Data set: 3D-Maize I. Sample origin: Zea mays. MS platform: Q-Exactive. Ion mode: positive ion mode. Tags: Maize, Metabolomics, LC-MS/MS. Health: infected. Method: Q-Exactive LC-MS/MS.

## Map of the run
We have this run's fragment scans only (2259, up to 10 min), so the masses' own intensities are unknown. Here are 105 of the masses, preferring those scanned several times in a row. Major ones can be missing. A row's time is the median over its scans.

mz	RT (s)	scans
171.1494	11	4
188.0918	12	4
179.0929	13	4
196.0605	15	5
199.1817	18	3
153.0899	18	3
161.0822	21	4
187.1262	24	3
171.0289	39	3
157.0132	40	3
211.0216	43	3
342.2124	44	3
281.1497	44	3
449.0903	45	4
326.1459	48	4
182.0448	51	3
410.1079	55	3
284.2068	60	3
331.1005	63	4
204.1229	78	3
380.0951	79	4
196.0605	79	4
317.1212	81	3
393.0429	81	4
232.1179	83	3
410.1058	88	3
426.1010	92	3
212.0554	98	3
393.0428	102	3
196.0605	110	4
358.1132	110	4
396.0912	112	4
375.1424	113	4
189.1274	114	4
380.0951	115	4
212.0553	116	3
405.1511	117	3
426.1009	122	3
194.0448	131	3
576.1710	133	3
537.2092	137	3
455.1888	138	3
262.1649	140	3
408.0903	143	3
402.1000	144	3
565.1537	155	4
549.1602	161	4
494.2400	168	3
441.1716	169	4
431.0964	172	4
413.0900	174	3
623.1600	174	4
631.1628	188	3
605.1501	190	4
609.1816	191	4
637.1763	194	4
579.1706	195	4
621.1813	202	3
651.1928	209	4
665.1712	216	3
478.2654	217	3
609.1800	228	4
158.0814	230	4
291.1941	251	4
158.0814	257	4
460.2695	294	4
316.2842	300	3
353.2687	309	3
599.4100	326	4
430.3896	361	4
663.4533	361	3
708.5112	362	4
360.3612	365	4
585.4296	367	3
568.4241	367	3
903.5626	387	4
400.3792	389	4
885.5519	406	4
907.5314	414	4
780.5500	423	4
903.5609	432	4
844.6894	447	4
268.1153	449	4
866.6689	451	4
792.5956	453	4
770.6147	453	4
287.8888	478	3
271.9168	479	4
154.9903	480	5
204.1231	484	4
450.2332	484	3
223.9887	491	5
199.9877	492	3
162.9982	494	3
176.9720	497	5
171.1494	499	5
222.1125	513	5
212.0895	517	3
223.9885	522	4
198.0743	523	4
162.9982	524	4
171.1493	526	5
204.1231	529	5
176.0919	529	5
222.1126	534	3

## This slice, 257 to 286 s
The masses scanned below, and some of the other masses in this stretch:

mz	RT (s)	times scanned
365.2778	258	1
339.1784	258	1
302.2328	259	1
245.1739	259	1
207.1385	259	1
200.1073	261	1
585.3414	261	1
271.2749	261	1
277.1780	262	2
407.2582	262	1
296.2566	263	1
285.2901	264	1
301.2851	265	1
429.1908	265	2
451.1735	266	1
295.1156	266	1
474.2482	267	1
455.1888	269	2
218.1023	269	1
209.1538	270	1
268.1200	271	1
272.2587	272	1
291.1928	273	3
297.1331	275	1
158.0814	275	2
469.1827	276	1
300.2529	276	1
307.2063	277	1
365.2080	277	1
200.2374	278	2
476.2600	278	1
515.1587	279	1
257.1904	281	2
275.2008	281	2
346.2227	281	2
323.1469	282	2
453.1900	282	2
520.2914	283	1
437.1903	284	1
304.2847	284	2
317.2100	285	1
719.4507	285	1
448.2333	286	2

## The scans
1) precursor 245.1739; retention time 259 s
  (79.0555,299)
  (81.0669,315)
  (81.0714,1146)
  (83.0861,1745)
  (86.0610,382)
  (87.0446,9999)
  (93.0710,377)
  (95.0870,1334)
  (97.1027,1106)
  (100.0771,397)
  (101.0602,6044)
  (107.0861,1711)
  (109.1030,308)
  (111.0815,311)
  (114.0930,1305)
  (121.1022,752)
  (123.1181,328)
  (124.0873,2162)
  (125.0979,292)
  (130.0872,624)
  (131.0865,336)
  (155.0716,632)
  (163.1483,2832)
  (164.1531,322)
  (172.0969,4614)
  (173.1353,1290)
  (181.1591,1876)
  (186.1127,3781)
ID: Composition C13H25O4+; not identified further. This ion alone may not settle the call. Estimated probability 0.96.
Peaks: 181.1591 = C12H21O+ (loss of CH2O2 + H2O) | 163.1483 = C12H19+ | 121.1022 = C9H13+ | 107.0861 = C8H11+ | 101.0602 = C5H9O2+ | 87.0446 = C4H7O2+ | 83.0861 = C6H11+

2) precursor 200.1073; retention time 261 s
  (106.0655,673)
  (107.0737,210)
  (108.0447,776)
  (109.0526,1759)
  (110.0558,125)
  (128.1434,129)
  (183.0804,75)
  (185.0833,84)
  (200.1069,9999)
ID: Composition C13H14NO+; not identified further. Estimated probability 1.00. Likely class: Benzene and substituted derivatives.
Peaks: 200.1069 = C13H14NO+ precursor | 183.0804 = C13H11O+ (loss of NH3) | 109.0526 = C6H7NO+• | 108.0447 = C6H6NO+ (loss of C7H8) | 107.0737 = C7H9N+• | 106.0655 = C7H8N+ (loss of C6H6O)

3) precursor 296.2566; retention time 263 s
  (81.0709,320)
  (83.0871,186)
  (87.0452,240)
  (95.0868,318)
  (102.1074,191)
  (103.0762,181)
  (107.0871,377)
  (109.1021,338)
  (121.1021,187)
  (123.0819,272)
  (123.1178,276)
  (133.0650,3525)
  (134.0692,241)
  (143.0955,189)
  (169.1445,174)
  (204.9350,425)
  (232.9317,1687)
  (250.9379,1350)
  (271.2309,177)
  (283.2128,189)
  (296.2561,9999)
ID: Ion formula probably C16H35NNaO2+. This ion alone may not settle the call.

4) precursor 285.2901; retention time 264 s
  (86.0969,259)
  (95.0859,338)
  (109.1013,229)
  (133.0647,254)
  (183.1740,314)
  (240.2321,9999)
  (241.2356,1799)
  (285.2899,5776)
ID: Likely N-[3-(Dimethylamino)propyl]dodecanamide, CCCCCCCCCCCC(=O)NCCCN(C)C or a close isomer (C17H36N2O, [M+H]+). Estimated probability 0.90. Likely class: Fatty Acyls.
Peaks: 285.2899 = C17H37N2O+ precursor | 240.2321 = C15H30NO+ (loss of C2H7N)

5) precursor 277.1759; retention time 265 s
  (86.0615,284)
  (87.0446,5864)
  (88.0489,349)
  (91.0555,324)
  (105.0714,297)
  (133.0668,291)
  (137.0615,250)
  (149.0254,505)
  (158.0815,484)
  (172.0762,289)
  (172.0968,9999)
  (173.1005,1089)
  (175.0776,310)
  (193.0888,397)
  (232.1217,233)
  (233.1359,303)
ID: Ion formula probably C12H25N2O5+. Estimated probability 0.90.
Peaks: 172.0968 = C8H14NO3+ | 158.0815 = C7H12NO3+ | 87.0446 = C4H7O2+

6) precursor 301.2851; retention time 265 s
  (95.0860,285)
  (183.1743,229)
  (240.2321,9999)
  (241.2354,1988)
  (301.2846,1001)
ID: Likely lauramidopropyl dimethylamine oxide, CCCCCCCCCCCC(=O)NCCC[N+](C)(C)[O-] or a close isomer (C17H36N2O2, [M+H]+). Estimated probability 0.76. Likely class: Fatty Acyls.
Peaks: 301.2846 = C17H37N2O2+ precursor | 240.2321 = C15H30NO+ (loss of C2H7NO)

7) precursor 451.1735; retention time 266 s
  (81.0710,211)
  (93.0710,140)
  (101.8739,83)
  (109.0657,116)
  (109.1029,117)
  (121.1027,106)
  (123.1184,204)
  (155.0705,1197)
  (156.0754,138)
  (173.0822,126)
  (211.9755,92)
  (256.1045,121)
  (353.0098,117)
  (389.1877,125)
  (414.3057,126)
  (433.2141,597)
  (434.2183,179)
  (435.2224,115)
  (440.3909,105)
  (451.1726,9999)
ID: Ion formula probably C24H28NaO7+. This ion alone may not settle the call. Estimated probability 0.71.
Peaks: 451.1726 = C24H28NaO7+ precursor | 173.0822 = C8H13O4+ | 155.0705 = C8H11O3+ | 109.0657 = C7H9O+ | 93.0710 = C7H9+ | 81.0710 = C6H9+

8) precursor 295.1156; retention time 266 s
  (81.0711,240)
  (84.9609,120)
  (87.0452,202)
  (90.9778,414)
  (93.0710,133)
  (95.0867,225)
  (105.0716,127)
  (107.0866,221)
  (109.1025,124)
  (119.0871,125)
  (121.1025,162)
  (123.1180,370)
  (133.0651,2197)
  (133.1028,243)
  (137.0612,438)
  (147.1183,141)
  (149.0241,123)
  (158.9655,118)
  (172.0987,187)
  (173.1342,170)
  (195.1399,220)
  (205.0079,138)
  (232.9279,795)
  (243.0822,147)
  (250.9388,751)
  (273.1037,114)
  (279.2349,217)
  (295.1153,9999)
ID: Ion formula probably C13H20NaO6+. This ion alone may not settle the call. Estimated probability 0.74.
Peaks: 295.1153 = C13H20NaO6+ precursor | 149.0241 = C8H5O3+ | 133.0651 = C9H9O+ | 123.1180 = C9H15+ | 107.0866 = C8H11+ | 95.0867 = C7H11+ | 93.0710 = C7H9+ | 87.0452 = C4H7O2+ | 81.0711 = C6H9+

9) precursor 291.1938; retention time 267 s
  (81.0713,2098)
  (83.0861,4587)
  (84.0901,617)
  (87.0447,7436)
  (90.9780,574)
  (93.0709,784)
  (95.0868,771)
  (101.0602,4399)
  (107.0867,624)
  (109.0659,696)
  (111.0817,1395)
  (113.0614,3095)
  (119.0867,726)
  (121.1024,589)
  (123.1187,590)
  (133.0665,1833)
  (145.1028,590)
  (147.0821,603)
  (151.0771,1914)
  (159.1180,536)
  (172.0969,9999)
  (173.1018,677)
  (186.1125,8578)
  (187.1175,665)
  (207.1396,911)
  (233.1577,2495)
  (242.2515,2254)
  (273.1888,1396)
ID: Ion formula probably C18H27O3+.

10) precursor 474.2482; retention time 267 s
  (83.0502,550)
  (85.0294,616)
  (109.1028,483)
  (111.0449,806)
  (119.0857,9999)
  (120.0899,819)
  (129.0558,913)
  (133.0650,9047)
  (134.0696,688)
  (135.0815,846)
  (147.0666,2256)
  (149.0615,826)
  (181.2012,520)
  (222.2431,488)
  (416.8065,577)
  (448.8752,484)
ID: Formula only (level 4): C25H33N5O3, [M+Na]+.
Peaks: 147.0666 = C7H7N4+ | 135.0815 = C9H11O+ | 133.0650 = C9H9O+ | 129.0558 = C6H9O3+ | 119.0857 = C9H11+ | 111.0449 = C6H7O2+ | 85.0294 = C4H5O2+ | 83.0502 = C5H7O+

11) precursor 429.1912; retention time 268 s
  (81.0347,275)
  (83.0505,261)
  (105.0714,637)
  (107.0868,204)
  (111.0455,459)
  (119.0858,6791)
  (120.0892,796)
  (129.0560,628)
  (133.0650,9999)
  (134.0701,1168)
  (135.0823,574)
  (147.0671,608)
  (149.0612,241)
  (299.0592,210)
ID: Ion formula probably C24H29O7+. A better scan would help confirm this. Estimated probability 0.73.
Peaks: 133.0650 = C9H9O+ | 119.0858 = C9H11+

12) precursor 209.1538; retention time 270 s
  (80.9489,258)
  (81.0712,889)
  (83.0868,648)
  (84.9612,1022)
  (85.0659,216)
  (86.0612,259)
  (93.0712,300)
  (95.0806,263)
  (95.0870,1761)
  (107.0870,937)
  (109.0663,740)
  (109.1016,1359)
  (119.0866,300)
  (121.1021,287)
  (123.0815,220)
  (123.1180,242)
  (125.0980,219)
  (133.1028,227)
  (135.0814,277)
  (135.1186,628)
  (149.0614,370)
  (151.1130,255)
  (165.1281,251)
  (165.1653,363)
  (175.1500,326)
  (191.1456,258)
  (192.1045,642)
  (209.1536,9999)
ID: Composition C13H21O2+; not identified further.

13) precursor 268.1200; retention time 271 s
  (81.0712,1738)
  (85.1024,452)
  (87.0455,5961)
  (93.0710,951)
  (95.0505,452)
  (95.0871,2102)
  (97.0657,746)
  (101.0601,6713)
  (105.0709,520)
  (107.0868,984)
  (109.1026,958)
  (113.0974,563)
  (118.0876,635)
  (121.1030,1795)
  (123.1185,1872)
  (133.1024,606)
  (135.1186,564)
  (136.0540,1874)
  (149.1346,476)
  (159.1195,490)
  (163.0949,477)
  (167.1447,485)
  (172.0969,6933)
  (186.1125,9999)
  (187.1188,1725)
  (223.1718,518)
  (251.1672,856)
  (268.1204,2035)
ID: Ion formula probably C13H18NO5+. Estimated probability 0.65.
Peaks: 268.1204 = C13H18NO5+ precursor | 186.1125 = C9H16NO3+ (loss of C4H2O2) | 172.0969 = C8H14NO3+ (loss of C5H4O2) | 133.1024 = C10H13+ | 118.0876 = C5H12NO2+ | 113.0974 = C7H13O+ | 107.0868 = C8H11+ | 105.0709 = C8H9+ | 101.0601 = C5H9O2+ | 97.0657 = C6H9O+ | 93.0710 = C7H9+

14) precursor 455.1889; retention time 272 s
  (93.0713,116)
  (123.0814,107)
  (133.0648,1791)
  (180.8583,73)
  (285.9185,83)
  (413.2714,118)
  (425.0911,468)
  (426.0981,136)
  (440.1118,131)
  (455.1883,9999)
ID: [M+Na]+ of C20H32O10; best candidate, uncertain: 1,4,7,14,17,20-hexaoxacyclohexacosane-8,13,21,26-tetrone, O=C1CCCCC(=O)OCCOCCOC(=O)CCCCC(=O)OCCOCCO1. Estimated probability 0.60. Likely class: Carboxylic acids and derivatives. This ion alone may not settle the call.
Peaks: 455.1883 = C20H32NaO10+ precursor | 133.0648 = C9H9O+ | 123.0814 = C8H11O+

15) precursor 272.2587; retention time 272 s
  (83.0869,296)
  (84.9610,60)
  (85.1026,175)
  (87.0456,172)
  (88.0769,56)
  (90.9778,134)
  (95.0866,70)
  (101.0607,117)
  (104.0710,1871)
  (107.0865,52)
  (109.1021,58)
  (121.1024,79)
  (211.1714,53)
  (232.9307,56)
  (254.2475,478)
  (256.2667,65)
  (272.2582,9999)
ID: Likely 2-(Dodecyldimethylammonio)acetate, CCCCCCCCCCCC[N+](C)(C)CC(=O)[O-] or a close isomer (C16H33NO2, [M+H]+). Estimated probability 0.73. Likely class: Carboxylic acids and derivatives.
Peaks: 272.2582 = C16H34NO2+ precursor | 254.2475 = C16H32NO+ (loss of H2O) | 121.1024 = C9H13+ | 104.0710 = C4H10NO2+ | 101.0607 = C5H9O2+

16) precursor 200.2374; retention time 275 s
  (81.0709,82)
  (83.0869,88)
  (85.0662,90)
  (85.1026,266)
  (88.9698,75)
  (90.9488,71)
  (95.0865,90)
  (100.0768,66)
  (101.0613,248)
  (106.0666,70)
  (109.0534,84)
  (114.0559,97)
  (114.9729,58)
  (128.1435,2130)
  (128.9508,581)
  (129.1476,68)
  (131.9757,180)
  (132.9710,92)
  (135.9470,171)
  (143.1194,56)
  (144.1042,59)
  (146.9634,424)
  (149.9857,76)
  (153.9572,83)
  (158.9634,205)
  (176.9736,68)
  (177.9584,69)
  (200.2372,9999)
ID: Ion formula probably C13H30N+. The call may need more than this one scan. Estimated probability 0.69.
Peaks: 200.2372 = C13H30N+ precursor | 128.1435 = C8H18N+ (loss of C5H12)

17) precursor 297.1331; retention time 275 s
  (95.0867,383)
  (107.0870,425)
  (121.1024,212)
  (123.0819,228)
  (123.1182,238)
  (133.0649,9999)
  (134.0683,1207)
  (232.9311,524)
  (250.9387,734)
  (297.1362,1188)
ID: C15H21O6+; most likely C15H20O6 as [M+H]+. No structure assigned. Estimated probability 0.85.
Peaks: 297.1362 = C15H21O6+ precursor | 133.0649 = C9H9O+

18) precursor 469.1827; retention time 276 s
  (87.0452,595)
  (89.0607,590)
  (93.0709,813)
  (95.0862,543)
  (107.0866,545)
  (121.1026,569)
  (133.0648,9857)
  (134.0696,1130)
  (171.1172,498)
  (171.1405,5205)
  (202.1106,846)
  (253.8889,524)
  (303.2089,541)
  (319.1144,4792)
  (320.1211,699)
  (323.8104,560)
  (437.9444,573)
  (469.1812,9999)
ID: Small ions: 171.1172 C13H15+, 107.0866 C8H11+, 95.0862 C7H11+, 93.0709 C7H9+, 89.0607 C4H9O2+, 87.0452 C4H7O2+.

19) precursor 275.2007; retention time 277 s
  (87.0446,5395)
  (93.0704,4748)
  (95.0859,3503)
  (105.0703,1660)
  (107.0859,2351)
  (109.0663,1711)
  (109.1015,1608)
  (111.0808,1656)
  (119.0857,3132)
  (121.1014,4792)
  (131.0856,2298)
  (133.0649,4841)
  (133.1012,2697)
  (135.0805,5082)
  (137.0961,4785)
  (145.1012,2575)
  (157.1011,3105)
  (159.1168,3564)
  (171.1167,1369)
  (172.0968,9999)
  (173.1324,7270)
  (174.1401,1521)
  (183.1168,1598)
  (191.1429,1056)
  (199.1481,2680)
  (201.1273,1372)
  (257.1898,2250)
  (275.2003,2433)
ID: C18H27O2+; most likely C18H26O2 as [M+H]+. No structure assigned. Estimated probability 0.73.
Peaks: 275.2003 = C18H27O2+ precursor | 257.1898 = C18H25O+ (loss of H2O) | 201.1273 = C14H17O+ (loss of C4H10O) | 199.1481 = C15H19+ (loss of C3H8O2) | 191.1429 = C13H19O+ (loss of C5H8O) | 174.1401 = C13H18+• | 173.1324 = C13H17+ | 171.1167 = C13H15+ | 159.1168 = C12H15+ | 157.1011 = C12H13+ | 145.1012 = C11H13+ | 137.0961 = C9H13O+ | 135.0805 = C9H11O+ | 133.1012 = C10H13+ | 133.0649 = C9H9O+ | 131.0856 = C10H11+ | 121.1014 = C9H13+ | 119.0857 = C9H11+ | 111.0808 = C7H11O+ | 109.1015 = C8H13+ | 107.0859 = C8H11+ | 105.0703 = C8H9+ | 95.0859 = C7H11+ | 93.0704 = C7H9+ | 87.0446 = C4H7O2+

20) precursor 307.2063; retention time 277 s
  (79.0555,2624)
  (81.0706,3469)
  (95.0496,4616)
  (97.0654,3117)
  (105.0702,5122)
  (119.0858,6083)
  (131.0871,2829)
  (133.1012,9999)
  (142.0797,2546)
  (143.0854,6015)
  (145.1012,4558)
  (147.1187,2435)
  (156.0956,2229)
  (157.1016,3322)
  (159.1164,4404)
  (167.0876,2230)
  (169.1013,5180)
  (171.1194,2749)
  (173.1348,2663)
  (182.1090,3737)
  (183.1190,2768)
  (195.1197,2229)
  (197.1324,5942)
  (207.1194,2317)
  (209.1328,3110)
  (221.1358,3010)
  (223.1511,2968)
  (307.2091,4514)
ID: Ion formula probably C22H27O+. Estimated probability 0.81.
Peaks: 307.2091 = C22H27O+ precursor | 209.1328 = C16H17+ (loss of C6H10O) | 197.1324 = C15H17+ | 182.1090 = C14H14+• | 169.1013 = C13H13+ | 159.1164 = C12H15+ | 157.1016 = C12H13+ | 145.1012 = C11H13+ | 143.0854 = C11H11+ | 133.1012 = C10H13+ | 119.0858 = C9H11+ | 105.0702 = C8H9+ | 97.0654 = C6H9O+ | 95.0496 = C6H7O+ | 81.0706 = C6H9+

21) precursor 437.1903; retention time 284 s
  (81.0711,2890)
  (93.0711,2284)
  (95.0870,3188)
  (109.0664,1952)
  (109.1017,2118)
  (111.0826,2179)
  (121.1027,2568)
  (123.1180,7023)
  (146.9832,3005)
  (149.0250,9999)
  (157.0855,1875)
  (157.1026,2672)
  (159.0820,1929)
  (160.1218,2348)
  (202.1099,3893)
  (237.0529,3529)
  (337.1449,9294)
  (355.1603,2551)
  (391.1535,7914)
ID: Small ions: 123.1180 C9H15+, 109.1017 C8H13+.

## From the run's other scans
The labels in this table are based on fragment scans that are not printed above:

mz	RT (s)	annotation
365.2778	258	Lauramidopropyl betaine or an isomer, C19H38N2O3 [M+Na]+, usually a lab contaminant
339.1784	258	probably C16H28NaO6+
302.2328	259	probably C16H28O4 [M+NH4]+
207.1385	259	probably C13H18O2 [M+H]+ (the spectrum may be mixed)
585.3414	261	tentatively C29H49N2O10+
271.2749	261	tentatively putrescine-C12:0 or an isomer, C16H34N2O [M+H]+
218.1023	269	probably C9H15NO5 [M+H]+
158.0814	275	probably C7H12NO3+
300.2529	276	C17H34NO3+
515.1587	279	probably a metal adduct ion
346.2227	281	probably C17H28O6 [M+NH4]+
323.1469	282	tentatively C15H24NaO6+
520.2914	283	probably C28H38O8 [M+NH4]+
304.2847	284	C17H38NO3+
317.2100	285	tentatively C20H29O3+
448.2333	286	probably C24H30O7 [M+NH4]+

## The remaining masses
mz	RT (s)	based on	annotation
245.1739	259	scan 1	probably C13H25O4+
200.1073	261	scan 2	C13H14NO+
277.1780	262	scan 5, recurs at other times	tentatively C12H25N2O5+ (perhaps background, or a peak's tail)
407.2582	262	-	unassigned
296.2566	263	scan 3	tentatively C16H35NNaO2+
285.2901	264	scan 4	likely N-[3-(Dimethylamino)propyl]dodecanamide or an isomer, C17H36N2O [M+H]+, usually a lab contaminant
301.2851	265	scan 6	likely lauramidopropyl dimethylamine oxide or an isomer, C17H36N2O2 [M+H]+, usually a lab contaminant
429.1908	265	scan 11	tentatively C24H29O7+
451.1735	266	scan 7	tentatively C24H28NaO7+
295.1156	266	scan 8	tentatively C13H20NaO6+
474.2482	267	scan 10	probably C25H33N5O3 [M+Na]+
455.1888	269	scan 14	tentatively 1,4,7,14,17,20-hexaoxacyclohexacosane-8,13,21,26-tetrone, C20H32O10 [M+Na]+, usually a lab contaminant
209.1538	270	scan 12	probably C13H21O2+
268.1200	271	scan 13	tentatively C13H18NO5+
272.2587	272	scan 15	likely 2-(Dodecyldimethylammonio)acetate or an isomer, C16H33NO2 [M+H]+, usually a lab contaminant
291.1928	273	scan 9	tentatively C18H27O3+
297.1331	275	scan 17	probably C15H20O6 [M+H]+
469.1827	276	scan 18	unassigned
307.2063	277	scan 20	tentatively C22H27O+
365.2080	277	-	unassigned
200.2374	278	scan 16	tentatively C13H30N+
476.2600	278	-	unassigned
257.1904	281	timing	probably [M+H-H2O]+ of the molecule that gives 275.2008 (C18H26O2)
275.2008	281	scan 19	probably C18H26O2 [M+H]+
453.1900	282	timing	probably [M+Na]+ of the molecule that gives 448.2333 (C24H30O7)
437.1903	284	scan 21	unassigned
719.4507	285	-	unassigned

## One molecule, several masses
- At 281 s, 2 masses probably come from one molecule, C18H26O2: 275.2008 [M+H]+ and 257.1904 [M+H-H2O]+.
- At 286 s, 2 masses probably come from one molecule, C24H30O7: 448.2333 [M+NH4]+ and 453.1900 [M+Na]+.